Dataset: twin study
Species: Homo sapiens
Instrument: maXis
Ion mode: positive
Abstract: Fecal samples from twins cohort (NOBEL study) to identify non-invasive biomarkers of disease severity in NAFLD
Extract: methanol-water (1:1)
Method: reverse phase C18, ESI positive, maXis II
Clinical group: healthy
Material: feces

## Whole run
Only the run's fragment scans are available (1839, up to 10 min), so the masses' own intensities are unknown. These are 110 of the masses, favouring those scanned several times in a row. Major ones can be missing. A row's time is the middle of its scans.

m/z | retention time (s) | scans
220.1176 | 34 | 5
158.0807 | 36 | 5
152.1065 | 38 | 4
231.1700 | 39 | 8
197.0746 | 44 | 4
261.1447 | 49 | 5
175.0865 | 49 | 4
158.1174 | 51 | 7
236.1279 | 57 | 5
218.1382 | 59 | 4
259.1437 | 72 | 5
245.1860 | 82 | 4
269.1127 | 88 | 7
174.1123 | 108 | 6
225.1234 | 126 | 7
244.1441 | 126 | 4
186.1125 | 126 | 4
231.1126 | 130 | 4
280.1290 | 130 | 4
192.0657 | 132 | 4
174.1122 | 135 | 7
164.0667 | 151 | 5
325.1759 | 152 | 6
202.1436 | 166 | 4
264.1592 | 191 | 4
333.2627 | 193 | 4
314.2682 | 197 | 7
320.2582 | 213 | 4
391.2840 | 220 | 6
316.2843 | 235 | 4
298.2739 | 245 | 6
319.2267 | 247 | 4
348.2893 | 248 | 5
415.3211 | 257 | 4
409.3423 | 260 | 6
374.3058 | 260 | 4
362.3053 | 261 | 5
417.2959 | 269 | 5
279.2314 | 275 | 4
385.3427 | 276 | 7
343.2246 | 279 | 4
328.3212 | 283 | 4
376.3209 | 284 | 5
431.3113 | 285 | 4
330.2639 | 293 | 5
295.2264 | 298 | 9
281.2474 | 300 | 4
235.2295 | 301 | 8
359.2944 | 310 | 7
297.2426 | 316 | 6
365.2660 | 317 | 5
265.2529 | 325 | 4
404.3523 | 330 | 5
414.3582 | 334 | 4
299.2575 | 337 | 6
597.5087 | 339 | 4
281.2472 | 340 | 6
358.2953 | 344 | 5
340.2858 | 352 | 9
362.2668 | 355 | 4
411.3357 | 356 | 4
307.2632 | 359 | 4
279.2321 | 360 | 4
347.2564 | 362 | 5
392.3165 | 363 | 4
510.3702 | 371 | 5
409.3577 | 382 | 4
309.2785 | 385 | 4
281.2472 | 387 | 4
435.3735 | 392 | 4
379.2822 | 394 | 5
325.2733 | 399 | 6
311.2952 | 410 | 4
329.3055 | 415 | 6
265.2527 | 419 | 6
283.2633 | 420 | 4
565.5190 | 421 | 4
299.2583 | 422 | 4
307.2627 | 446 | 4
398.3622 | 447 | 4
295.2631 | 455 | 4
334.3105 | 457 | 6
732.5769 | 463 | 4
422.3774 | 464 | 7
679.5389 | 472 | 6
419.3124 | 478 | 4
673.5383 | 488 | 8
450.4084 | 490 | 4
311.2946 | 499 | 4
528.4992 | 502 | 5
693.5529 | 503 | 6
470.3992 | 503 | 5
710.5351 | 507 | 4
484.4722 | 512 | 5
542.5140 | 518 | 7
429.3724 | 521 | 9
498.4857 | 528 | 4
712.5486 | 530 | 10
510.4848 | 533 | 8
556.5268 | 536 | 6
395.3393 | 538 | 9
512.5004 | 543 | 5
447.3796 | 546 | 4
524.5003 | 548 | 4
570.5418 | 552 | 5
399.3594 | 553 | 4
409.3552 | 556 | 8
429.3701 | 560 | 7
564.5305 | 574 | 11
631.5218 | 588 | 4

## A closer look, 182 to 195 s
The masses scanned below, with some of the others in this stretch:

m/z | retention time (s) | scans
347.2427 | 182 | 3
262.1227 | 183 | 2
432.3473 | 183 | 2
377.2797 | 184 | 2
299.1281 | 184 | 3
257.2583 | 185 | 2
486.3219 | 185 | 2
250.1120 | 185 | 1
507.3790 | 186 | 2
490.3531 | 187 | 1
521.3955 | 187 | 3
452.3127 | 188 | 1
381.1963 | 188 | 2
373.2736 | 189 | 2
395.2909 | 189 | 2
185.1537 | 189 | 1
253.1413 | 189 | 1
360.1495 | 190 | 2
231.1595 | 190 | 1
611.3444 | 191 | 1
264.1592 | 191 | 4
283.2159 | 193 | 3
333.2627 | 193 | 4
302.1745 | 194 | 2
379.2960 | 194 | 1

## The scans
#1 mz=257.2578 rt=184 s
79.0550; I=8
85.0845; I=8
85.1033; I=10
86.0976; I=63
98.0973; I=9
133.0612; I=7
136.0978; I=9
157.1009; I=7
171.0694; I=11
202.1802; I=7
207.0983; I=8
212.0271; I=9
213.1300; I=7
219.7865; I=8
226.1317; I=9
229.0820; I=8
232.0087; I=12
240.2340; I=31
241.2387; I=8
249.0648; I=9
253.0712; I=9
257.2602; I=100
Tentative composition C15H33N2O+. This scan alone may not settle the call.

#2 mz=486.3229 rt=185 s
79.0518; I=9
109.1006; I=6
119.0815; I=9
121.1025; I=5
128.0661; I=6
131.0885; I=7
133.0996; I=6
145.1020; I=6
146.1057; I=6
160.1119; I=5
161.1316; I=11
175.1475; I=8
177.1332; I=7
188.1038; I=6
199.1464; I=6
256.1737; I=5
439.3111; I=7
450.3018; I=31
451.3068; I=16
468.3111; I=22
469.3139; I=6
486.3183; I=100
Tentative composition C29H44NO5+. This scan alone may not settle the call.

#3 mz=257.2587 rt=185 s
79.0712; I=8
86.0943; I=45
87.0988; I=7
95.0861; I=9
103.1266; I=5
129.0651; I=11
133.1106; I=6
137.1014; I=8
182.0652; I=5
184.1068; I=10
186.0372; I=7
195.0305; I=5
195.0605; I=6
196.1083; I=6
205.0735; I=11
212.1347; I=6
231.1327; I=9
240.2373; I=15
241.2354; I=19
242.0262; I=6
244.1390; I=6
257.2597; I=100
Tentative composition C15H33N2O+. Much of the strong signal is not assigned to this ion.

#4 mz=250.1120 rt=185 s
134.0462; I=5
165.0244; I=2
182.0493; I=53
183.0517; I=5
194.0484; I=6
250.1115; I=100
C11H16N5S+; most likely C11H15N5S as [M+H]+. No structure assigned. Confidence 0.98. Likely class: Imidazopyrimidines.
Chance of each structure for C11H15N5S [M+H]+:
- N-(3-methylbut-2-enyl)-2-methylsulfanyl-7H-purin-6-amine, CSc1nc(NCC=C(C)C)c2[nH]cnc2n1: 34%
- something else: 66%
Annotated peaks:
- m/z 250.1115 C11H16N5S+ precursor
- m/z 194.0484 C7H8N5S+ loss of C4H8
- m/z 182.0493 C6H8N5S+ loss of C5H8
- m/z 134.0462 C5H4N5+

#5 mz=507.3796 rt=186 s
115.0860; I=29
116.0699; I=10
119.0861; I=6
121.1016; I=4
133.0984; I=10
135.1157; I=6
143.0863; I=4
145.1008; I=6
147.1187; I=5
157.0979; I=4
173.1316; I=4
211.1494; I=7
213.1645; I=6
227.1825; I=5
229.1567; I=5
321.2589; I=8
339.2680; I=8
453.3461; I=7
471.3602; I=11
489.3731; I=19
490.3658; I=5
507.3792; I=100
C29H51N2O5+; most likely C29H50N2O5 as [M+H]+. No structure assigned. Confidence 0.74. Likely class: Steroids and steroid derivatives.
Chance of each structure for C29H50N2O5 [M+H]+:
- CC(CCC(=O)NCCCC(N)C(=O)O)C1CCC2C3CCC4CC(O)CCC4(C)C3CC(O)C12C (in silico): 9%
- CC(CCC(=O)NCCCCC(=O)NO)C1CCC2C3C(O)CC4CC(O)CCC4(C)C3CCC12C: 7%
- CC(CCC(=O)NCCCC(N)C(=O)O)C1CCC2C3C(O)CC4CC(O)CCC4(C)C3CCC12C (in silico): 3%
- something else: 81%
Annotated peaks:
- m/z 507.3792 C29H51N2O5+ precursor
- m/z 471.3602 C29H47N2O3+ loss of 2 H2O
- m/z 453.3461 C29H45N2O2+ loss of 3 H2O
- m/z 229.1567 C16H21O+
- m/z 213.1645 C16H21+
- m/z 173.1316 C13H17+
- m/z 157.0979 C7H13N2O2+
- m/z 145.1008 C11H13+
- m/z 135.1157 C10H15+
- m/z 121.1016 C9H13+
- m/z 119.0861 C9H11+
- m/z 116.0699 C5H10NO2+
- m/z 115.0860 C5H11N2O+

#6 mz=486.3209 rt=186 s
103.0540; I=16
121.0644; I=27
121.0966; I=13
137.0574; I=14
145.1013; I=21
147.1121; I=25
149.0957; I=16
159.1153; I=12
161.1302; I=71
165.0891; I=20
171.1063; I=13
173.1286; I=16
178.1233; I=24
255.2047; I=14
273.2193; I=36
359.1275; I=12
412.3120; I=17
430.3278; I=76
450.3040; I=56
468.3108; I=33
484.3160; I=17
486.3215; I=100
Tentative composition C29H44NO5+.

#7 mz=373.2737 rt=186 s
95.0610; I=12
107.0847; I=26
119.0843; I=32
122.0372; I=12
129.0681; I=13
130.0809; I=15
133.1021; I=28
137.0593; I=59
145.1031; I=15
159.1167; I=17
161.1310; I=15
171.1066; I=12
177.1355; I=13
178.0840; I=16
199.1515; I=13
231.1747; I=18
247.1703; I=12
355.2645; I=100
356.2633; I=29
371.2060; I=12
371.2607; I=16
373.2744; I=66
The ion is C24H37O3+. Confidence 0.99.
Annotated peaks:
- m/z 373.2744 C24H37O3+ precursor
- m/z 355.2645 C24H35O2+ loss of H2O
- m/z 247.1703 C16H23O2+
- m/z 231.1747 C16H23O+
- m/z 161.1310 C12H17+
- m/z 159.1167 C12H15+
- m/z 137.0593 C8H9O2+
- m/z 119.0843 C9H11+
- m/z 107.0847 C8H11+

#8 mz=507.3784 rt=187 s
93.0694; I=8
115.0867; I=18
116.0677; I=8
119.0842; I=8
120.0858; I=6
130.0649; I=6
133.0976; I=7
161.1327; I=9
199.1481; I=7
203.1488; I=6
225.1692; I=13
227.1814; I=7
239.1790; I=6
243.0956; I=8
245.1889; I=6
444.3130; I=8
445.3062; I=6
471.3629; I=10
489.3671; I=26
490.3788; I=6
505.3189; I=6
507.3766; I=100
C29H51N2O5+; most likely C29H50N2O5 as [M+H]+. No structure assigned. Confidence 0.86. Likely class: Steroids and steroid derivatives.
Annotated peaks:
- m/z 507.3766 C29H51N2O5+ precursor
- m/z 490.3788 C29H50N2O4+•
- m/z 489.3671 C29H49N2O4+ loss of H2O
- m/z 445.3062 C26H41N2O4+
- m/z 245.1889 C17H25O+
- m/z 243.0956 C10H15N2O5+
- m/z 239.1790 C18H23+
- m/z 199.1481 C15H19+
- m/z 161.1327 C12H17+
- m/z 133.0976 C5H13N2O2+
- m/z 130.0649 C9H8N+
- m/z 119.0842 C9H11+
- m/z 115.0867 C5H11N2O+
- m/z 93.0694 C7H9+

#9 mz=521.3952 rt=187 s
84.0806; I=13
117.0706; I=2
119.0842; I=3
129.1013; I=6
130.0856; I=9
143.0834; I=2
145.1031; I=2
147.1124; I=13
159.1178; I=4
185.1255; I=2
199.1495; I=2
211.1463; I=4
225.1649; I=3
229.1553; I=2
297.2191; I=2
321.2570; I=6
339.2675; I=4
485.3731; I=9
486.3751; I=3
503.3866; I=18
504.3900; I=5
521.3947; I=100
C30H53N2O5+; most likely C30H52N2O5 as [M+H]+. No structure assigned. Confidence 0.94. Likely class: Steroids and steroid derivatives.
Annotated peaks:
- m/z 521.3947 C30H53N2O5+ precursor
- m/z 503.3866 C30H51N2O4+ loss of H2O
- m/z 485.3731 C30H49N2O3+ loss of 2 H2O
- m/z 229.1553 C11H21N2O3+
- m/z 211.1463 C16H19+
- m/z 147.1124 C6H15N2O2+
- m/z 130.0856 C6H12NO2+
- m/z 129.1013 C6H13N2O+
- m/z 119.0842 C9H11+
- m/z 117.0706 C9H9+
- m/z 84.0806 C5H10N+

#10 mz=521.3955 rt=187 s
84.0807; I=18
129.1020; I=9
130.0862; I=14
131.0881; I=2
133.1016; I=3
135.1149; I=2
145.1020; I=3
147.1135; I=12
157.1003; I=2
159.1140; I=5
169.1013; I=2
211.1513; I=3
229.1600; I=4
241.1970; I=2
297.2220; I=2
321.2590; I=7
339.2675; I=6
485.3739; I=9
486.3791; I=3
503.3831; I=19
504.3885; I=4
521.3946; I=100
C30H53N2O5+; most likely C30H52N2O5 as [M+H]+. No structure assigned. Confidence 0.95. Likely class: Steroids and steroid derivatives.
Annotated peaks:
- m/z 521.3946 C30H53N2O5+ precursor
- m/z 503.3831 C30H51N2O4+ loss of H2O
- m/z 485.3739 C30H49N2O3+ loss of 2 H2O
- m/z 169.1013 C13H13+
- m/z 157.1003 C12H13+
- m/z 147.1135 C6H15N2O2+
- m/z 133.1016 C10H13+
- m/z 130.0862 C6H12NO2+
- m/z 129.1020 C6H13N2O+
- m/z 84.0807 C5H10N+

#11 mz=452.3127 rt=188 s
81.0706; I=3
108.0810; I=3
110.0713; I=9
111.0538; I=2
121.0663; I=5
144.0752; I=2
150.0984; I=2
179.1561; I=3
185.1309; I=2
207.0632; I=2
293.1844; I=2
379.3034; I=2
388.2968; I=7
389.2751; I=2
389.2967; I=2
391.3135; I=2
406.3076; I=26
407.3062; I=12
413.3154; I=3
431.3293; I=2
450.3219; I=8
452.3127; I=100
Tentative composition C22H47NO6P+. Confidence 0.66.
Annotated peaks:
- m/z 452.3127 C22H47NO6P+ precursor
- m/z 406.3076 C21H45NO4P+ loss of CH2O2
- m/z 388.2968 C21H43NO3P+ loss of CH2O2 + H2O
- m/z 185.1309 C14H17+
- m/z 108.0810 C7H10N+
- m/z 81.0706 C6H9+

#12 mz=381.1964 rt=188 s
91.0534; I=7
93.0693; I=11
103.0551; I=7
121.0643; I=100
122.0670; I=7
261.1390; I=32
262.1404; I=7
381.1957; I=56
Fragments with one fitting formula: 103.0551 C8H7+, 93.0693 C7H9+, 91.0534 C7H7+.

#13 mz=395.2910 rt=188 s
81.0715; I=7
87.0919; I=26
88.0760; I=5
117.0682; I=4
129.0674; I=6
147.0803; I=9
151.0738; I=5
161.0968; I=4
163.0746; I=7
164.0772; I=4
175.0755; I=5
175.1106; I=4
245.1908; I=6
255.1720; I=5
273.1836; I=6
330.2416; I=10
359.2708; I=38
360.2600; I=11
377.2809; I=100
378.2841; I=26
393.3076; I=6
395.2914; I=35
Tentative composition C22H39N2O4+. This scan alone may not settle the call. Confidence 0.77.
Annotated peaks:
- m/z 395.2914 C22H39N2O4+ precursor
- m/z 377.2809 C22H37N2O3+ loss of H2O
- m/z 359.2708 C22H35N2O2+ loss of 2 H2O
- m/z 330.2416 C21H32NO2+
- m/z 245.1908 C17H25O+
- m/z 175.1106 C12H15O+
- m/z 175.0755 C11H11O2+
- m/z 163.0746 C10H11O2+
- m/z 147.0803 C10H11O+
- m/z 88.0760 C4H10NO+
- m/z 87.0919 C4H11N2+

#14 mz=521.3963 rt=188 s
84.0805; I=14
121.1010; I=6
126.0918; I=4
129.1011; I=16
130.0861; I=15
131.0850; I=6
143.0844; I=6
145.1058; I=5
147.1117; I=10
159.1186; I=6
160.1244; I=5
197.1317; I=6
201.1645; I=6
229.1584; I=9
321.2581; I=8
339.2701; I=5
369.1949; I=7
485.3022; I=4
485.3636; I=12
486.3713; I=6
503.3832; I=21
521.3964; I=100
C30H53N2O5+; most likely C30H52N2O5 as [M+H]+. No structure assigned. Confidence 0.77. Likely class: Steroids and steroid derivatives.
Chance of each structure for C30H52N2O5 [M+H]+:
- Lys-CDCA, CC(CCC(=O)NC(CCCCN)C(=O)O)C1CCC2C3C(O)CC4CC(O)CCC4(C)C3CCC12C: 11%
- CC(CCC(=O)NCCCCC(N)C(=O)O)C1CCC2C3C(O)CC4CC(O)CCC4(C)C3CCC12C (in silico): 6%
- CC(CCC(=O)NCCCCCC(=O)NO)C1CCC2C3C(O)CC4CC(O)CCC4(C)C3CCC12C: 5%
- CC(CCC(=O)NCCCCC(N)C(=O)O)C1CCC2C3CCC4CC(O)CCC4(C)C3CC(O)C12C: 3%
- something else: 75%
Annotated peaks:
- m/z 521.3964 C30H53N2O5+ precursor
- m/z 503.3832 C30H51N2O4+ loss of H2O
- m/z 229.1584 C16H21O+
- m/z 201.1645 C15H21+
- m/z 197.1317 C15H17+
- m/z 160.1244 C12H16+•
- m/z 147.1117 C6H15N2O2+
- m/z 143.0844 C11H11+
- m/z 131.0850 C10H11+
- m/z 130.0861 C6H12NO2+
- m/z 129.1011 C6H13N2O+
- m/z 126.0918 C7H12NO+
- m/z 121.1010 C9H13+
- m/z 84.0805 C5H10N+

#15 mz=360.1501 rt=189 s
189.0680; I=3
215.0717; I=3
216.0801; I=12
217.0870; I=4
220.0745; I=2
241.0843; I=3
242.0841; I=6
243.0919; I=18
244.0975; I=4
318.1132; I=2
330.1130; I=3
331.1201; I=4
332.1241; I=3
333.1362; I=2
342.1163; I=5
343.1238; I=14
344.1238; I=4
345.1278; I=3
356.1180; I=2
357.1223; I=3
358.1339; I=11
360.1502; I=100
C25H18N3+; most likely C25H17N3 as [M+H]+. No structure assigned. Confidence 0.97.
Chance of each structure for C25H17N3 [M+H]+:
- Turbomycin A, C1=Nc2ccccc2C1=C(c1c[nH]c2ccccc12)c1c[nH]c2ccccc12: 23%
- 2,3-bis(1H-indol-3-yl)quinoline, c1ccc2nc(-c3c[nH]c4ccccc34)c(-c3c[nH]c4ccccc34)cc2c1: 11%
- 2-[bis(1H-indol-2-yl)methylidene]indole, C1=c2ccccc2=NC1=C(c1cc2ccccc2[nH]1)c1cc2ccccc2[nH]1: 5%
- something else: 61%
Annotated peaks:
- m/z 360.1502 C25H18N3+ precursor
- m/z 343.1238 C25H15N2+ loss of NH3
- m/z 342.1163 C25H14N2+•
- m/z 333.1362 C24H17N2+ loss of HCN
- m/z 331.1201 C24H15N2+ loss of CH3N
- m/z 330.1130 C24H14N2+•
- m/z 318.1132 C23H14N2+•
- m/z 243.0919 C17H11N2+
- m/z 242.0841 C17H10N2+•
- m/z 217.0870 C16H11N+•
- m/z 216.0801 C16H10N+
- m/z 215.0717 C16H9N+•

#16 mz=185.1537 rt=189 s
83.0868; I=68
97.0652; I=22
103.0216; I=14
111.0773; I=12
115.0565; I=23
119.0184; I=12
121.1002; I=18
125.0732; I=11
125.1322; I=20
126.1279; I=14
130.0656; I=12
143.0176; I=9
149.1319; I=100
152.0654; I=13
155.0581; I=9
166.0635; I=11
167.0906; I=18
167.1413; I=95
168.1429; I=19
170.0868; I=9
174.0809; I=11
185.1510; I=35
C11H21O2+; most likely C11H20O2 as [M+H]+. No structure assigned.

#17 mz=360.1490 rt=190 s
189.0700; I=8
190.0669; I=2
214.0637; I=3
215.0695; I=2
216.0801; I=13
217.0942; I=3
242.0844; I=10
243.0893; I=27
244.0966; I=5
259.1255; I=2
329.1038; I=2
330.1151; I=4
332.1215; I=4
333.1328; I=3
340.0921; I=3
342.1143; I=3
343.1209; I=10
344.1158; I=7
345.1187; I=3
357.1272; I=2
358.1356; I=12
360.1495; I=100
Tentative composition C25H18N3+. This scan alone may not settle the call.

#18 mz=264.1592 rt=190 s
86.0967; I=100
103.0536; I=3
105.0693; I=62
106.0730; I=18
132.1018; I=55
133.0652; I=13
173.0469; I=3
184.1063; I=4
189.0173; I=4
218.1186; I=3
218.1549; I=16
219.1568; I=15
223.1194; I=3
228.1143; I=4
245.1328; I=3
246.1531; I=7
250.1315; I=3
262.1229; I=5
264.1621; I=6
C15H22NO3+; most likely C15H21NO3 as [M+H]+. No structure assigned. Confidence 0.95. Likely class: Carboxylic acids and derivatives.
Annotated peaks:
- m/z 218.1549 C14H20NO+ loss of CH2O2
- m/z 133.0652 C9H9O+
- m/z 132.1018 C6H14NO2+
- m/z 105.0693 C8H9+
- m/z 86.0967 C5H12N+

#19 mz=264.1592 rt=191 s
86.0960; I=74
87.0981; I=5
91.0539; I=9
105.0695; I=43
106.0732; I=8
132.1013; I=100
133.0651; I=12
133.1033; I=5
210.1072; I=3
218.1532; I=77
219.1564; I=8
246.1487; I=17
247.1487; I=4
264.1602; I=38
C15H22NO3+; most likely C15H21NO3 as [M+H]+. No structure assigned. Confidence 0.95.
Annotated peaks:
- m/z 264.1602 C15H22NO3+ precursor
- m/z 246.1487 C15H20NO2+ loss of H2O
- m/z 218.1532 C14H20NO+ loss of CH2O2
- m/z 133.0651 C9H9O+
- m/z 132.1013 C6H14NO2+
- m/z 105.0695 C8H9+
- m/z 91.0539 C7H7+
- m/z 86.0960 C5H12N+

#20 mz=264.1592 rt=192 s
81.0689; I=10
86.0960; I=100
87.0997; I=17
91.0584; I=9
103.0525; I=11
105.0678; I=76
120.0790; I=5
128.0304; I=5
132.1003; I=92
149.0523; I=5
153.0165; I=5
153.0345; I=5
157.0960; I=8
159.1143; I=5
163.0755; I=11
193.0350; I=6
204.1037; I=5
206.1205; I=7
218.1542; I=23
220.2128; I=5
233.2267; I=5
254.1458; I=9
The ion is C15H22NO3+. This scan alone may not settle the call. Much of the strong signal is not assigned to this ion.

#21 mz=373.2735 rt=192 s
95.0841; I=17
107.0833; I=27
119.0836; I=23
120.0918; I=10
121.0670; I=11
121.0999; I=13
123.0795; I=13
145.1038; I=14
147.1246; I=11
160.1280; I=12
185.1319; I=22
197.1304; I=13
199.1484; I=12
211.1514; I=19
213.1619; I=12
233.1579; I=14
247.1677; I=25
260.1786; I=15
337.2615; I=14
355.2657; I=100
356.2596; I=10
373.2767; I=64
Fragments with one fitting formula: 147.1246 C5H15N4O+.

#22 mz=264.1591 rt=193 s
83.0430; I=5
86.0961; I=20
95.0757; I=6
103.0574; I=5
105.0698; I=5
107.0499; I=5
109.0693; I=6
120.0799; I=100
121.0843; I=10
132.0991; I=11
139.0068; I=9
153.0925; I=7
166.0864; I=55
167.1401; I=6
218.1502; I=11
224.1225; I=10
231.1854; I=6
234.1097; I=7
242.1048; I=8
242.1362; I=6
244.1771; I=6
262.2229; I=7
C15H22NO3+; most likely C15H21NO3 as [M+H]+. No structure assigned. Confidence 0.91. Likely class: Carboxylic acids and derivatives. This scan alone may not settle the call.
Chance of each structure for C15H21NO3 [M+H]+:
- Phe-C6:0, CCCCCC(=O)NC(Cc1ccccc1)C(=O)O: 28%
- 2-(4-methylpentanoylamino)-3-phenylpropanoic acid, CC(C)CCC(=O)NC(Cc1ccccc1)C(=O)O: 18%
- something else: 54%
Annotated peaks:
- m/z 166.0864 C9H12NO2+ loss of C6H10O
- m/z 120.0799 C8H10N+
- m/z 107.0499 C7H7O+
- m/z 105.0698 C8H9+
- m/z 86.0961 C5H12N+

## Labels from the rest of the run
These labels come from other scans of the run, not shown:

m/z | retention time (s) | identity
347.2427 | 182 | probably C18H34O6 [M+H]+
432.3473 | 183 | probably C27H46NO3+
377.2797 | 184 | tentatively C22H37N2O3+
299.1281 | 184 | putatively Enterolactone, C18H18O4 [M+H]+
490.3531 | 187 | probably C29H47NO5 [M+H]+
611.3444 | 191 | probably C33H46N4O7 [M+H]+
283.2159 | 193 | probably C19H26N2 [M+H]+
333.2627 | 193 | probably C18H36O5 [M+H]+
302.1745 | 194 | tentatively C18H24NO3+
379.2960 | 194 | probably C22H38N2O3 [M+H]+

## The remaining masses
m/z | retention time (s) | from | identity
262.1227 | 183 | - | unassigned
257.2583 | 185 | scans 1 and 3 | tentatively C15H33N2O+
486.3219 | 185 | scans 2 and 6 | tentatively C29H44NO5+
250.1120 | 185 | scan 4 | probably C11H15N5S [M+H]+
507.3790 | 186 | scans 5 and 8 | probably C29H50N2O5 [M+H]+
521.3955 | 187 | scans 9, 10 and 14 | probably C30H52N2O5 [M+H]+
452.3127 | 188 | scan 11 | tentatively C22H47NO6P+
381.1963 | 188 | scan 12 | unassigned
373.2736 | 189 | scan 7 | C24H37O3+
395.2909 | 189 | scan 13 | tentatively C22H39N2O4+
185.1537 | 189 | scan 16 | probably C11H20O2 [M+H]+
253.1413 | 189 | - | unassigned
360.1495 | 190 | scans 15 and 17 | probably C25H17N3 [M+H]+
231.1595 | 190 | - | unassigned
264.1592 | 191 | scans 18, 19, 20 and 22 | probably C15H21NO3 [M+H]+